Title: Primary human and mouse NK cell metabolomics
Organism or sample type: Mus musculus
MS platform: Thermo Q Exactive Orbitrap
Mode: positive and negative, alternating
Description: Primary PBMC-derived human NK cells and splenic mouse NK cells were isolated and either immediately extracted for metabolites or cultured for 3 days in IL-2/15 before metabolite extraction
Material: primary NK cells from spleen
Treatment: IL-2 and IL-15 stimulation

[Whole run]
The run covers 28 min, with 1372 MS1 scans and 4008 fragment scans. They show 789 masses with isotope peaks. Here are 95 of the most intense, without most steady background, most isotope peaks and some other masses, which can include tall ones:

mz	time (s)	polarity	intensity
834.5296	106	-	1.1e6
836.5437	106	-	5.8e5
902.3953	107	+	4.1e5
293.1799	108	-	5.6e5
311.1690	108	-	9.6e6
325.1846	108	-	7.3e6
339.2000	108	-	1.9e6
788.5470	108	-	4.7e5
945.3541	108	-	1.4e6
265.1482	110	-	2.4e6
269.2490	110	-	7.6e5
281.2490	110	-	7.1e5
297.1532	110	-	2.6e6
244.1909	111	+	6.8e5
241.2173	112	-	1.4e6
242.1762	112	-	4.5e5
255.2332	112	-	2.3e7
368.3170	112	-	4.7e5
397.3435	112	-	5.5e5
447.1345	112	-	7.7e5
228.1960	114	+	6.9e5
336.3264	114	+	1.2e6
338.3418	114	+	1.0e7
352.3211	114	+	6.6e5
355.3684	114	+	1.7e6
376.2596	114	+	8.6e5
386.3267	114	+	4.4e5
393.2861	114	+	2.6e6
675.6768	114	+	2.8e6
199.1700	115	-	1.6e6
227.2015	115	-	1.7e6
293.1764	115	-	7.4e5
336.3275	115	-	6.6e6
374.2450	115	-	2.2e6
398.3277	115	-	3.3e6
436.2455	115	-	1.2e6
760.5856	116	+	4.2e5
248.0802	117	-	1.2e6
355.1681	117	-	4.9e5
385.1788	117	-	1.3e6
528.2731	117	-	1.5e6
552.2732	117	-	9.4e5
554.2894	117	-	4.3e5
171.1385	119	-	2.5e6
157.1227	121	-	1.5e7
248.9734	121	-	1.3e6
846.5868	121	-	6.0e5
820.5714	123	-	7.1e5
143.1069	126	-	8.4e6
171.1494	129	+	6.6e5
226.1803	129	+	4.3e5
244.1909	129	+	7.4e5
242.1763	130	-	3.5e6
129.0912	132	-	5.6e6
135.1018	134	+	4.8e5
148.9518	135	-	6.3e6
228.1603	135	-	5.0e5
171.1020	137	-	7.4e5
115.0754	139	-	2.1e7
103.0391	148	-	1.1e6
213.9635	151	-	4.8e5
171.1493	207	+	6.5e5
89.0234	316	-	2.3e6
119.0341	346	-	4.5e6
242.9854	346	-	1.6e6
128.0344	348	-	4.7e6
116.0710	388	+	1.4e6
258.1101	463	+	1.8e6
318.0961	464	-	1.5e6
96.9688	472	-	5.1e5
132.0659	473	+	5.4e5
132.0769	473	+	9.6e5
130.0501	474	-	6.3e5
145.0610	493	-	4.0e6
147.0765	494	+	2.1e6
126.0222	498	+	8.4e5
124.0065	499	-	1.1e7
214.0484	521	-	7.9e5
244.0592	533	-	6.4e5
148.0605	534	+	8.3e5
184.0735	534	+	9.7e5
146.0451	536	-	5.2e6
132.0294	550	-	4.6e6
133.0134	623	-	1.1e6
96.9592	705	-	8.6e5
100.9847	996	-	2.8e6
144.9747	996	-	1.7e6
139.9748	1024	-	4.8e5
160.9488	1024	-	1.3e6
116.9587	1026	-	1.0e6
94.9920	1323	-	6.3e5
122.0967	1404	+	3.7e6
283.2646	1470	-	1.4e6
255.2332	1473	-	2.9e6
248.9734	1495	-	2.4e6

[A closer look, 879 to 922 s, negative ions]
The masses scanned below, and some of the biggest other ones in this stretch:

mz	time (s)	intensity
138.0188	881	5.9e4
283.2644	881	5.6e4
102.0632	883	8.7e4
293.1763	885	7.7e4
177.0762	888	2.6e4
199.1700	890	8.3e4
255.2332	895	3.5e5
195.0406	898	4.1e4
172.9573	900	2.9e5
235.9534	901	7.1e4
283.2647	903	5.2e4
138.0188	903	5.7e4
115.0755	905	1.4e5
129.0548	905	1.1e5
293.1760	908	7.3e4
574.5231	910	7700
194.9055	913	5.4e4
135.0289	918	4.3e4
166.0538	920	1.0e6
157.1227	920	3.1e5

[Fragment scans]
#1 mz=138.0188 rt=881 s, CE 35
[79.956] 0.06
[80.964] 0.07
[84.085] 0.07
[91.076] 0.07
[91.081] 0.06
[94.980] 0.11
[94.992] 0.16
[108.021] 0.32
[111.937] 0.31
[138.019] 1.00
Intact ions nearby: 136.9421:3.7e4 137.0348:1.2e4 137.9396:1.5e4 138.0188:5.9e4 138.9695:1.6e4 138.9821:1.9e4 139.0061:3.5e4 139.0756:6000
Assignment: Tentative composition C6H4NO3-. This spectrum alone may not be enough to confirm it.

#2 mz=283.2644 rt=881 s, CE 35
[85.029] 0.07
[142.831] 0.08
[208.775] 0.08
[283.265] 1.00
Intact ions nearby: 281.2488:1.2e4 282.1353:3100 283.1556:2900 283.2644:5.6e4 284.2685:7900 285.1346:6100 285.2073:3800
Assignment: Tentative composition C18H35O2-.

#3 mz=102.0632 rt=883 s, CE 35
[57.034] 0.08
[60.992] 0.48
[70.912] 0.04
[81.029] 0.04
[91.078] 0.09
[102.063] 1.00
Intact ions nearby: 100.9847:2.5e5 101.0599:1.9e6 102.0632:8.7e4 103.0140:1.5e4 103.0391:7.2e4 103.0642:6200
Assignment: Unknown.

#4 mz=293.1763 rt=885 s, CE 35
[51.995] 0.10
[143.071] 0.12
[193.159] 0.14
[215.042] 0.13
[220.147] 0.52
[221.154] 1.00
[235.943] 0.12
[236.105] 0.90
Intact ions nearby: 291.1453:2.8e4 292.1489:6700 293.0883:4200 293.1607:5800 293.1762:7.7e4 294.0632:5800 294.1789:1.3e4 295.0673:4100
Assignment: Tentatively CC(C)(C)C1=CC(O)(CCC(=O)O)C=C(C(C)(C)C)C1=O or a related isomer (C17H26O4, [M-H]-).
Assigned peaks:
143.071 C7H11O3- loss of C10H14O
193.159 C13H21O- loss of C4H4O3
221.154 C14H21O2- loss of C3H4O2
Chance of each structure for C17H26O4 [M-H]-:
CC(C)(C)C1=CC(O)(CCC(=O)O)C=C(C(C)(C)C)C1=O, p=0.33
2-(3,5-ditert-butyl-4-hydroxyphenoxy)propanoic acid, CC(Oc1cc(C(C)(C)C)c(O)c(C(C)(C)C)c1)C(=O)O, p=0.10
none of these, p=0.57

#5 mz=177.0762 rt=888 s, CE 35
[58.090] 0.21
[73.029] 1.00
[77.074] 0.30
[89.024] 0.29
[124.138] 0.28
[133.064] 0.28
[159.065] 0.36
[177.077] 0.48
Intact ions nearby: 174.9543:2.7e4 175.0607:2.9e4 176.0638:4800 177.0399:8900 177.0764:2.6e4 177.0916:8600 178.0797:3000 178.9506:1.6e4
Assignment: Losses from the precursor: H2O to 159.065. Low-mass fragments fit 89.024 C3H5O3-, 73.029 C3H5O2-.

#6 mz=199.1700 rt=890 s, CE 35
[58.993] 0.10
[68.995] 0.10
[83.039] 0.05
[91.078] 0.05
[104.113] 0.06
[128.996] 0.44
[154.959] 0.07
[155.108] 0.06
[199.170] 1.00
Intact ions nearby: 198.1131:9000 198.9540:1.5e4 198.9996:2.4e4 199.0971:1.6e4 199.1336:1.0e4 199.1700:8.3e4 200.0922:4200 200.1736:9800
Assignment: The ion is C12H23O2-.

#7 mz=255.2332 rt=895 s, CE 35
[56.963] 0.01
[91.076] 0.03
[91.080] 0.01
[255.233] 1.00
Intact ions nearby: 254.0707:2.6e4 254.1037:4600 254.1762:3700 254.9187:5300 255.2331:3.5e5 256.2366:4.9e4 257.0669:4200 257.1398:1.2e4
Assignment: Tentative composition C16H31O2-.
Assigned peaks:
91.076 C4H11O2- loss of C12H20
255.233 precursor

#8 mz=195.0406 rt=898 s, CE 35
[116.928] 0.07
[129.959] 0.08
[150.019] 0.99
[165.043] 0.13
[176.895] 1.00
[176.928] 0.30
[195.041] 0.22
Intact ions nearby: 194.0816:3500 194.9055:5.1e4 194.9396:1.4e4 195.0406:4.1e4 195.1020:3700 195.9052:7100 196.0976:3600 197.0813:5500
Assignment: Tentative composition C8H7N2O4-. The spectrum may be mixed.

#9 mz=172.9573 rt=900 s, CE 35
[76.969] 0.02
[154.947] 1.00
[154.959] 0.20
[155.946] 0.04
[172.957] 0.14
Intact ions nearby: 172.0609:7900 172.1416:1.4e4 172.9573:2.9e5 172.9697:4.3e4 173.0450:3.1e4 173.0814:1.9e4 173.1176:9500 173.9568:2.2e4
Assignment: Losses from the precursor: H2O to 154.947. Tentative formulas, best first: C5H2ClN2OS-, score 0.46; C7H3Cl2O-, score 0.12.

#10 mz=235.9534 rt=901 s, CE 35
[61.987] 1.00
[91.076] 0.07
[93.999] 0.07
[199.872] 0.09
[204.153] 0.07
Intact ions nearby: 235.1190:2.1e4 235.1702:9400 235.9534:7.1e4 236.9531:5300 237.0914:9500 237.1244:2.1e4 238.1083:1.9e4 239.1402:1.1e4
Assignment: Reads as inorganic or metal-containing ion.

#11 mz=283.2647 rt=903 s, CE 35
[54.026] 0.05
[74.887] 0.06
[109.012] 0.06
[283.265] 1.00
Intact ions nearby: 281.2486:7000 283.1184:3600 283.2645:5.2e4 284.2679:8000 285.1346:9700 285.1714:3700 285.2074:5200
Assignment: Tentative composition C18H35O2-.

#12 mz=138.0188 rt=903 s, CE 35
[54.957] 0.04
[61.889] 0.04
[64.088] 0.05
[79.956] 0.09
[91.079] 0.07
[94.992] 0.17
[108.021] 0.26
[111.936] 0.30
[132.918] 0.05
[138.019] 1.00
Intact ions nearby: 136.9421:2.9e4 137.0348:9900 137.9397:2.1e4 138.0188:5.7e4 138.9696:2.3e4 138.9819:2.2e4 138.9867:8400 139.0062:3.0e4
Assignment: Tentative composition C6H4NO3-. This spectrum alone may not be enough to confirm it.

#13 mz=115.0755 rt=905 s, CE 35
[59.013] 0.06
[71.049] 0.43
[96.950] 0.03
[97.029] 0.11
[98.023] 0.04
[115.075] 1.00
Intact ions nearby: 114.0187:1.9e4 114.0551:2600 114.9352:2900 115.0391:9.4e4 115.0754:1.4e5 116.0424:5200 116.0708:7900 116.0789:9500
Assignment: Losses from the precursor: C4H8 to 59.013. Tentative formulas, best first: C6H11O2-, score 0.58. If right, neutral C6H12O2, [M-H]-. Assuming C6H11O2-: assigned product ions: 71.049 C4H7O-, 59.013 C2H3O2-. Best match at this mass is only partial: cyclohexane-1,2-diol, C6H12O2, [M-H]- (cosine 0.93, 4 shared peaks).

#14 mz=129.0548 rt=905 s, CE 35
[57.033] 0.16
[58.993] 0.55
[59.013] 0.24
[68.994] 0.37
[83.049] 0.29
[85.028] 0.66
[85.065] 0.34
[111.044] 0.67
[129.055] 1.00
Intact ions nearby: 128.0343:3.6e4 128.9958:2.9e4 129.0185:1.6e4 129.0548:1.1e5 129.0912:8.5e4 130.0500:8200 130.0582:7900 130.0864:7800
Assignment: Tentative composition C6H9O3-. The spectrum may be mixed.
Assigned peaks:
57.033 C3H5O- loss of C3H4O2
59.013 C2H3O2- loss of C4H6O
83.049 C5H7O- loss of CH2O2
85.028 C4H5O2- loss of C2H4O
85.065 C5H9O- loss of CO2
111.044 C6H7O2- loss of H2O
129.055 precursor

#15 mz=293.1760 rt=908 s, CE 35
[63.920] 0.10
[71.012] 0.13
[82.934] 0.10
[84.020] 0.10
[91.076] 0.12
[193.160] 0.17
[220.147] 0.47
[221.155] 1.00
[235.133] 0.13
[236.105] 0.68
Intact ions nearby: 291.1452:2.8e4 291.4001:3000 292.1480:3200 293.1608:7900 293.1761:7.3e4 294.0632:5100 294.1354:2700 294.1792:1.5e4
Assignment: Tentatively CC(C)(C)C1=CC(O)(CCC(=O)O)C=C(C(C)(C)C)C1=O or a related isomer (C17H26O4, [M-H]-).
Assigned peaks:
91.076 C4H11O2-
193.160 C13H21O- loss of C4H4O3
221.155 C14H21O2- loss of C3H4O2
235.133 C14H19O3- loss of C3H6O
Chance of each structure for C17H26O4 [M-H]-:
CC(C)(C)C1=CC(O)(CCC(=O)O)C=C(C(C)(C)C)C1=O, p=0.33
2-(3,5-ditert-butyl-4-hydroxyphenoxy)propanoic acid, CC(Oc1cc(C(C)(C)C)c(O)c(C(C)(C)C)c1)C(=O)O, p=0.10
none of these, p=0.57

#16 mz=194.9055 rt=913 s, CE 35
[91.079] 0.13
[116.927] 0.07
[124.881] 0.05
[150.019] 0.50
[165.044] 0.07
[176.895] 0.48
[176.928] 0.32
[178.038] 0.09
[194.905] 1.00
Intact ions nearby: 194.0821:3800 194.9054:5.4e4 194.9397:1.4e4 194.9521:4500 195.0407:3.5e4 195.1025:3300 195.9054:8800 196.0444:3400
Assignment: Reads as inorganic or metal-containing ion. A better scan would help confirm this. The spectrum may be mixed.

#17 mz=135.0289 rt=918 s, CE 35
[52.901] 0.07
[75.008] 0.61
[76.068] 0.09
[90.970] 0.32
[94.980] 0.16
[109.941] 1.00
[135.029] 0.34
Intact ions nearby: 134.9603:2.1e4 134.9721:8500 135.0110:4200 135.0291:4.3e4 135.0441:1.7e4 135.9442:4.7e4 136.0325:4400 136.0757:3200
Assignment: Losses from the precursor: C2H4O2 to 75.008. Low-mass fragments fit 75.008 C2H3O3-. The spectrum may be mixed.

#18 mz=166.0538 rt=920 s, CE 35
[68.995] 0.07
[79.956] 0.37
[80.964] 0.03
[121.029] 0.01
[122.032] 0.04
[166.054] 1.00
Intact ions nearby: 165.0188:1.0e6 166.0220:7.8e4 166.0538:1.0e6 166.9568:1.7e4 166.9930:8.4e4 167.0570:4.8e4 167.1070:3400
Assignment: Tentative formulas, best first: C5H12NO3S-, score 0.55. If right, neutral C5H13NO3S, [M-H]-.

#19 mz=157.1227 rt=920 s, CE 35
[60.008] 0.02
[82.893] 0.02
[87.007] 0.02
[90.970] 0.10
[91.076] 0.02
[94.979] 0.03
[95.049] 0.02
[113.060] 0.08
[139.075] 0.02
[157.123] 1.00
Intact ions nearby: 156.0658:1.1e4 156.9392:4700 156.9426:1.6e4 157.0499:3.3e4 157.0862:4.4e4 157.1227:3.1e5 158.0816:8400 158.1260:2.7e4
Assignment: Low-mass fragments fit 91.076 C4H11O2-.

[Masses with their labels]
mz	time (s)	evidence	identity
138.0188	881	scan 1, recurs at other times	tentatively C6H4NO3- (perhaps background, or a peak's tail)
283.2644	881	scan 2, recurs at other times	tentatively C18H35O2- (perhaps background, or a peak's tail)
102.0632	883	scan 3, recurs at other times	unknown (perhaps background, or a peak's tail)
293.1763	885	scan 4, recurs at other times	tentatively CC(C)(C)C1=CC(O)(CCC(=O)O)C=C(C(C)(C)C)C1=O or an isomer, C17H26O4 [M-H]-, usually a lab contaminant (perhaps background, or a peak's tail)
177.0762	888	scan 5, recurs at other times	unknown (perhaps background, or a peak's tail)
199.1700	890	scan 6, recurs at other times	probably C12H23O2- (perhaps background, or a peak's tail)
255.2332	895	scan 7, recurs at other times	tentatively C16H31O2- (perhaps background, or a peak's tail)
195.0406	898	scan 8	tentatively C8H7N2O4- (the spectrum may be mixed)
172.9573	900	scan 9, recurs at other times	unknown (perhaps background, or a peak's tail)
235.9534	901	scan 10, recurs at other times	probably an inorganic or metal-containing ion (perhaps background, or a peak's tail)
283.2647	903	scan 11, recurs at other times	tentatively C18H35O2- (perhaps background, or a peak's tail)
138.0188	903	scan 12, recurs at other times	tentatively C6H4NO3- (perhaps background, or a peak's tail)
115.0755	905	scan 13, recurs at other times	unknown (perhaps background, or a peak's tail)
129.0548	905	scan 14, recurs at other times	tentatively C6H9O3- (the spectrum may be mixed) (perhaps background, or a peak's tail)
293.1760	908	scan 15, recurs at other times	tentatively CC(C)(C)C1=CC(O)(CCC(=O)O)C=C(C(C)(C)C)C1=O or an isomer, C17H26O4 [M-H]-, usually a lab contaminant (perhaps background, or a peak's tail)
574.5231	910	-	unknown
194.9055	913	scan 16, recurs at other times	probably an inorganic or metal-containing ion (perhaps background, or a peak's tail)
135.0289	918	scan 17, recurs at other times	unknown (perhaps background, or a peak's tail)
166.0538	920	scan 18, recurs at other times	unknown (perhaps background, or a peak's tail)
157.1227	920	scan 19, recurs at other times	unknown (perhaps background, or a peak's tail)